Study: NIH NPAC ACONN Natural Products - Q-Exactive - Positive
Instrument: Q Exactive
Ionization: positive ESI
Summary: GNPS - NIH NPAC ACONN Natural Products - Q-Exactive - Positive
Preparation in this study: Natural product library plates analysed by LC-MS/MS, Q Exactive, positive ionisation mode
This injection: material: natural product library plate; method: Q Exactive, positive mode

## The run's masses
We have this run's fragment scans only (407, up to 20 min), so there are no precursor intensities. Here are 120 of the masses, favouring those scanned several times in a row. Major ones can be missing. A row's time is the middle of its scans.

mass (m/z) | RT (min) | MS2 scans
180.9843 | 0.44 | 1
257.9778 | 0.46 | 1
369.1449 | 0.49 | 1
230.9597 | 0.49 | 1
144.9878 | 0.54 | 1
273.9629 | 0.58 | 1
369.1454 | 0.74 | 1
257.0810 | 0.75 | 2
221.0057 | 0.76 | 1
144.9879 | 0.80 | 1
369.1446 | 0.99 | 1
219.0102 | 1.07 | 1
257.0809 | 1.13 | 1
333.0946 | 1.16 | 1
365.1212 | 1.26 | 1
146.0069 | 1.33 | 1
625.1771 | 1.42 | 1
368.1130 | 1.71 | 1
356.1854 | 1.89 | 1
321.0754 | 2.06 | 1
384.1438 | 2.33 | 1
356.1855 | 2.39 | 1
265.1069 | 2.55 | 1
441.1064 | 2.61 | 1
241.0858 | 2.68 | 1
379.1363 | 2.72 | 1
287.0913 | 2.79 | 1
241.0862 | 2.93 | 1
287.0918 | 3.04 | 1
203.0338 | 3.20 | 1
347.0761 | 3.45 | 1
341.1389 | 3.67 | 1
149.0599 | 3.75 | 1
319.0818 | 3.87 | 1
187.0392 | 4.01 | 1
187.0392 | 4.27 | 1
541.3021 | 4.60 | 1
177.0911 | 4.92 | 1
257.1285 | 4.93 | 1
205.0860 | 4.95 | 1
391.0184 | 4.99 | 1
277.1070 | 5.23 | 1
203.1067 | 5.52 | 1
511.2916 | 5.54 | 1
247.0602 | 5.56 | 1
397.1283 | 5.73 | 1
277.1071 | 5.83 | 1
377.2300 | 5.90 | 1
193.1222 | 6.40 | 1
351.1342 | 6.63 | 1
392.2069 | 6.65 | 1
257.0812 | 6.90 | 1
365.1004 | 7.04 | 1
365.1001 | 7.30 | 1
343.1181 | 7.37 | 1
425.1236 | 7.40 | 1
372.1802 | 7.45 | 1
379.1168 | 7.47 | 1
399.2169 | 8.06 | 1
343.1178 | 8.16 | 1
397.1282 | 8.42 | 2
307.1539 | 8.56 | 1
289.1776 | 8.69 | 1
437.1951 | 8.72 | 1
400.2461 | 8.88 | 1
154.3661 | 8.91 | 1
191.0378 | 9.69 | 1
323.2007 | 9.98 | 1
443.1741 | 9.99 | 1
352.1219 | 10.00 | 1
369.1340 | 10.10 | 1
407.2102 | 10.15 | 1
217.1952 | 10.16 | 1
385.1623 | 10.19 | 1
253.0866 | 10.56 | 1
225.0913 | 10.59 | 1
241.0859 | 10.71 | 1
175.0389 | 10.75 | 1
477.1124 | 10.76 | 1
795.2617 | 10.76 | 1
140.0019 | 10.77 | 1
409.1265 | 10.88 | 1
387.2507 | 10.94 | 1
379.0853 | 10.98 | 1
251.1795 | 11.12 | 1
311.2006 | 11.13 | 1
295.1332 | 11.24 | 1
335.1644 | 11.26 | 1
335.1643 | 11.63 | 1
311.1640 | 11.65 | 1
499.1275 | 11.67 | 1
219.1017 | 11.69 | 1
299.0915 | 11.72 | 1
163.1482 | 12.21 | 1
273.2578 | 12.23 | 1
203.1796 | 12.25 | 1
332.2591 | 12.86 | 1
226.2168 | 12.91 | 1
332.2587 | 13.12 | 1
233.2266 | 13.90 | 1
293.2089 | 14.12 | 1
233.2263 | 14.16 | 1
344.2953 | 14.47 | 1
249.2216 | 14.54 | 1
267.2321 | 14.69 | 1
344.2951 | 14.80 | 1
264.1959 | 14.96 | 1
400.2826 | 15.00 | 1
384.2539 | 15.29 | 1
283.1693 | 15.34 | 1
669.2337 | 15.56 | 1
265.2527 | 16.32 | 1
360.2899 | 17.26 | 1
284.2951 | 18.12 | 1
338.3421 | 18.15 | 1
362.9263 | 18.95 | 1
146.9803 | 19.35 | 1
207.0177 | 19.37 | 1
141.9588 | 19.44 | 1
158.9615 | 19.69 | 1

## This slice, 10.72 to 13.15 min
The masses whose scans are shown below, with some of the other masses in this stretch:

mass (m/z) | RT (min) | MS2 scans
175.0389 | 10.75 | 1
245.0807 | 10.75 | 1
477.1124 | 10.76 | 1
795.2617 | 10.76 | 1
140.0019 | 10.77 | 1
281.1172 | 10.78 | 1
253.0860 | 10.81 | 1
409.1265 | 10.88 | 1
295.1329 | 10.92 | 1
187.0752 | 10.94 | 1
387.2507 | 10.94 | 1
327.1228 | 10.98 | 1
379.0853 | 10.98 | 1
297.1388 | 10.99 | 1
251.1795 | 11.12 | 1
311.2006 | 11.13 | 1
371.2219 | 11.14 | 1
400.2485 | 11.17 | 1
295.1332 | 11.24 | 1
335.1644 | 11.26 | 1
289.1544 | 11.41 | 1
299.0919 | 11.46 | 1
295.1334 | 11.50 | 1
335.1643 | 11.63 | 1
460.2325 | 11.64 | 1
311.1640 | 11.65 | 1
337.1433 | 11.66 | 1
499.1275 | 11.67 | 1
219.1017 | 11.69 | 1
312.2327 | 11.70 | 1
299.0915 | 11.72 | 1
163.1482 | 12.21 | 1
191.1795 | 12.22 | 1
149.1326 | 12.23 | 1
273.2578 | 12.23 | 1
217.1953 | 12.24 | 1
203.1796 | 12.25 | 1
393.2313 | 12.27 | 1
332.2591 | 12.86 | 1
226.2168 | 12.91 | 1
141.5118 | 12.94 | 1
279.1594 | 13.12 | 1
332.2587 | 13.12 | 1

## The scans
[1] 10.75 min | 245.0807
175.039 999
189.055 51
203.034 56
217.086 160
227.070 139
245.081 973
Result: C14H13O4+; most likely C14H12O4 as [M+H]+. No structure assigned. Confidence 0.73. Likely class: Coumarins and derivatives.

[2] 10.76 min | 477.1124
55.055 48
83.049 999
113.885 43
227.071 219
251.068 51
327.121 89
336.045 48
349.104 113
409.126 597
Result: By mass alone: 83.049 C5H7O+. Formula candidates: C20H26N2NaO6S2+, score 0.21.

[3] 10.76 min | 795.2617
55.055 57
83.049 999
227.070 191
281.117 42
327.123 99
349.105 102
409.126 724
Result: Ion formula C42H44NaO14+; adduct and structure open. Confidence 1.00.

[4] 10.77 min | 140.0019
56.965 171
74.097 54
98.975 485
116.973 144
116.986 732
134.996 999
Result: Likely inorganic or metal-containing ion. Confidence 0.80.

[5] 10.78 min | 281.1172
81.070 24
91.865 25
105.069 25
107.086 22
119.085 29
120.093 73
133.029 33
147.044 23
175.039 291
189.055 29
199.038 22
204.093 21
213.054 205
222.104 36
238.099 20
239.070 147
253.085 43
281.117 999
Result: Ion formula C18H17O3+; adduct and structure open. Confidence 0.94.

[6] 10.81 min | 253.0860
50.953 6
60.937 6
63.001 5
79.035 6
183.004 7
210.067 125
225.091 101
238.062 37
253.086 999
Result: Ion formula C16H13O3+; adduct and structure open. Confidence 1.00.

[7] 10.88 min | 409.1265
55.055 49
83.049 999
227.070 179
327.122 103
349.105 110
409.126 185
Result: C21H22NaO7+; most likely C21H22O7 as [M+Na]+. No structure assigned. Confidence 0.99. Likely class: Coumarins and derivatives.
Candidates for C21H22O7 [M+Na]+, with the chance of each: CC=C(C)C(=O)OC1C(OC(C)=O)c2c(ccc3ccc(=O)oc23)OC1(C)C: 0.27; Samidin, CC(=O)OC1c2c(ccc3ccc(=O)oc23)OC(C)(C)C1OC(=O)C=C(C)C: 0.22; CC=C(C)C(=O)OC1C(=O)Oc2c(ccc3c2C=CC(C)(C)O3)C1OC(C)=O: 0.05; Isosamidin, CC(=O)OC1C(OC(=O)C=C(C)C)c2c(ccc3ccc(=O)oc23)OC1(C)C: 0.04; not listed: 0.42

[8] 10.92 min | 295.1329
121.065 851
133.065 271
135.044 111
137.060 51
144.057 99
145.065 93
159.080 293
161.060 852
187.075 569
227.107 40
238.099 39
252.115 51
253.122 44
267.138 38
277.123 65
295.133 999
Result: Assigned product ions: 187.075 C12H11O2+, 161.060 C10H9O2+, 121.065 C8H9O+. C19H18O3, seen as [M+H]+. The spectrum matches 1,5-bis(4-methoxyphenyl)penta-1,4-dien-3-one, c1(OC)ccc(C=CC(=O)C=Cc2ccc(OC)cc2)cc1 (MSI level 2).

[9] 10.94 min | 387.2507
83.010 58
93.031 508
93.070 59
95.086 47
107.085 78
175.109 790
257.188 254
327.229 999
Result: Mass differences fit C2H4O2 to 327.229. C22H36NaO4+; most likely C22H36O4 as [M+Na]+. No structure assigned. Confidence 0.85. Likely class: Prenol lipids.

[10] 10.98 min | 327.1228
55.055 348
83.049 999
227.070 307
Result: Ion formula C19H19O5+; adduct and structure open. Confidence 0.99. Likely class: Coumarins and derivatives.
Candidates for C19H20O6 [M+H-H2O]+, with the chance of each: Lasepitin, CC=C(C)C(=O)OC1c2c(ccc3ccc(=O)oc23)OC(C)(C)C1O: 0.10; Isolaserpitin, CC=C(C)C(=O)OC1C(O)c2c(ccc3ccc(=O)oc23)OC1(C)C: 0.04; CC(C)=CC(=O)OC1C(O)c2c(ccc3ccc(=O)oc23)OC1(C)C: 0.03; not listed: 0.83

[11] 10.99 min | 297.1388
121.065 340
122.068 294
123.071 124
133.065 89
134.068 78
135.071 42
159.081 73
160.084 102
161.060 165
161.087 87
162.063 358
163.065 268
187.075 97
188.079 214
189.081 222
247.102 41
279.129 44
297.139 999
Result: Mass differences fit H2O to 279.129.

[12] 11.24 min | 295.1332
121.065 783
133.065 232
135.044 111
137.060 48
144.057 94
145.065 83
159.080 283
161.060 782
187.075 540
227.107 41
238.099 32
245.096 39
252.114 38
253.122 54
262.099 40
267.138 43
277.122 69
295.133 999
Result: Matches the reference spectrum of 1,5-bis(4-methoxyphenyl)penta-1,4-dien-3-one. Formula C19H18O3, ion [M+H]+, structure C(=O)(C=Cc1ccc(OC)cc1)C=Cc1ccc(OC)cc1.

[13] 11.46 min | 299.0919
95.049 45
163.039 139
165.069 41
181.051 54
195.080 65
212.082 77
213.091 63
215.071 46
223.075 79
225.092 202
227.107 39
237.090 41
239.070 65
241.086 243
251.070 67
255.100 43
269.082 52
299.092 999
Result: Fragments: 251.070 C16H11O3+, 241.086 C15H13O3+, 239.070 C15H11O3+, 223.075 C15H11O2+, 195.080 C14H11O+, 163.039 C9H7O3+. Ion formula C17H15O5+; adduct and structure open. Confidence 0.99.

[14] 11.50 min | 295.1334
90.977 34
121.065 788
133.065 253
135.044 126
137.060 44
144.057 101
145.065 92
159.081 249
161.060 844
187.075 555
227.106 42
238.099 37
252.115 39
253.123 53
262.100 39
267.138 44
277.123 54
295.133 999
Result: Fragments: 187.075 C12H11O2+, 161.060 C10H9O2+, 121.065 C8H9O+. C19H18O3, seen as [M+H]+. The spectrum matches 1,5-bis(4-methoxyphenyl)penta-1,4-dien-3-one, COc1ccc(C=CC(=O)C=Cc2ccc(OC)cc2)cc1 (MSI level 2).

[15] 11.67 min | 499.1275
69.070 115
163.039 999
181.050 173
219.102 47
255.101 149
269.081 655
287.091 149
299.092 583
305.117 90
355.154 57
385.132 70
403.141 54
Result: By mass alone: 69.070 C5H9+. Formula candidates: C22H27O11S+, score 0.44.

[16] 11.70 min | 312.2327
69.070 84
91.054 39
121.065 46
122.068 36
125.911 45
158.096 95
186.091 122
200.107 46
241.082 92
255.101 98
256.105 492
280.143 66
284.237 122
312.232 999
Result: Mass differences fit CO to 284.237. By mass alone: 158.096 C11H12N+, 121.065 C8H9O+, 91.054 C7H7+, 69.070 C5H9+.

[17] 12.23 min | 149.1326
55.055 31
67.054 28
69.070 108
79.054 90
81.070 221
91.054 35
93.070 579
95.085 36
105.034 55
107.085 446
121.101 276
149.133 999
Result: Peaks explained: 121.101 C9H13+, 107.085 C8H11+, 93.070 C7H9+, 81.070 C6H9+, 79.054 C6H7+, 69.070 C5H9+. Ion formula C11H17+; adduct and structure open. Confidence 1.00.

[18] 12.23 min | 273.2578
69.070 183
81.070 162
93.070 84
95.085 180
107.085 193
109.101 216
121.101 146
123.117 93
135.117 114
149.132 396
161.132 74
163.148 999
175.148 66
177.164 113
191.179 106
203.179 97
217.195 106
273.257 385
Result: Assigned product ions: 163.148 C12H19+, 149.132 C11H17+. Ion formula C20H33+; adduct and structure open. Confidence 1.00.

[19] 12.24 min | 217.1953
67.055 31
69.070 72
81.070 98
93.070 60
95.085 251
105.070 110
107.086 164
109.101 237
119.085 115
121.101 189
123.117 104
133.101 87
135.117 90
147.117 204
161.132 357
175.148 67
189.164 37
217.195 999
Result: Fragments: 161.132 C12H17+, 95.085 C7H11+. Ion formula C16H25+; adduct and structure open. Confidence 1.00.

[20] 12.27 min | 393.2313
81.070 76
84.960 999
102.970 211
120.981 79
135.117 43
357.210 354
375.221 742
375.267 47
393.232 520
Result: Mass differences fit H2O to 375.221, 2 H2O to 357.210. By mass alone: 81.070 C6H9+.

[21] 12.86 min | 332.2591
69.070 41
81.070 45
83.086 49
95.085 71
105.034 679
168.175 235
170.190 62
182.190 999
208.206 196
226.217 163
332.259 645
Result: Ion formula C21H34NO2+; adduct and structure open. Confidence 0.99.

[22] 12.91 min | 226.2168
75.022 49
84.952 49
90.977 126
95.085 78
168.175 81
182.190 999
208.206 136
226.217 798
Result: Ion formula C14H28NO+; adduct and structure open. Confidence 0.95.

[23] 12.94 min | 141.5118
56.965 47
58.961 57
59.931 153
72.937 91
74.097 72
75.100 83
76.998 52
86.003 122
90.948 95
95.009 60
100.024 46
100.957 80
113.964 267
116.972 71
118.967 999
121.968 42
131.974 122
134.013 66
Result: Likely inorganic or metal-containing ion. Confidence 0.65.

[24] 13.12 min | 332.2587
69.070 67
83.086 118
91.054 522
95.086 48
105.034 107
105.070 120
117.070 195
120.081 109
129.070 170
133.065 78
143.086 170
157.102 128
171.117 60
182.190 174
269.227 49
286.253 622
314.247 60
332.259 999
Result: Fragments: 286.253 C20H32N+, 91.054 C7H7+. Ion formula C21H34NO2+; adduct and structure open. Confidence 0.98.

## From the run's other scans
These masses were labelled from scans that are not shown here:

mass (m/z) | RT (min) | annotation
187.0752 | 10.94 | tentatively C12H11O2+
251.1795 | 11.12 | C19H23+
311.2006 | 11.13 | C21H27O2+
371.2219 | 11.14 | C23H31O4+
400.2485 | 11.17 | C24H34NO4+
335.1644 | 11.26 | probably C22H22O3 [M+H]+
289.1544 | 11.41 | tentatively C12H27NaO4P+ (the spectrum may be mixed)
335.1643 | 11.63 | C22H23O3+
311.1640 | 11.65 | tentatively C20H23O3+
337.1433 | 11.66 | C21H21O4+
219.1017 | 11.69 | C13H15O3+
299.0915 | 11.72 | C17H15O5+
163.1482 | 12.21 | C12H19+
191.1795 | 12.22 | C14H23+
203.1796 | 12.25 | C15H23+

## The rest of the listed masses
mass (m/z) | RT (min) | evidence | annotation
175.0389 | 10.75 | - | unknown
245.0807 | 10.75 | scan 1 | probably C14H12O4 [M+H]+
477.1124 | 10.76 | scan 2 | unknown
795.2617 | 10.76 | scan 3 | C42H44NaO14+
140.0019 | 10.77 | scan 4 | probably an inorganic or metal-containing ion
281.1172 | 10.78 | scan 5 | C18H17O3+
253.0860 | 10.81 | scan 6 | C16H13O3+
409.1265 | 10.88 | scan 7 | probably C21H22O7 [M+Na]+
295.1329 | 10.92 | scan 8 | putatively 1,5-bis(4-methoxyphenyl)penta-1,4-dien-3-one, C19H18O3 [M+H]+
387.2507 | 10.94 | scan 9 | probably C22H36O4 [M+Na]+
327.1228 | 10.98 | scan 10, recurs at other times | C19H19O5+ (perhaps background, or a peak's tail)
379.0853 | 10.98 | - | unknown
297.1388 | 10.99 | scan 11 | unknown
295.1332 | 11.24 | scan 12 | putatively 1,5-bis(4-methoxyphenyl)penta-1,4-dien-3-one, C19H18O3 [M+H]+
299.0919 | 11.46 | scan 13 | C17H15O5+
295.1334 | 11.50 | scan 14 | putatively 1,5-bis(4-methoxyphenyl)penta-1,4-dien-3-one, C19H18O3 [M+H]+
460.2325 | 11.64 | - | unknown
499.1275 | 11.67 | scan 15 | unknown
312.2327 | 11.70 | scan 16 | unknown
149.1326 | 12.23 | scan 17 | C11H17+
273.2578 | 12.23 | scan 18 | C20H33+
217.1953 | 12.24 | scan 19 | C16H25+
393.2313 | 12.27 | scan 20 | unknown
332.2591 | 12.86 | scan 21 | C21H34NO2+
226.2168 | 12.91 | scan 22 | C14H28NO+
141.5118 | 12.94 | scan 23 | probably an inorganic or metal-containing ion
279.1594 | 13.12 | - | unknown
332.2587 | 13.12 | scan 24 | C21H34NO2+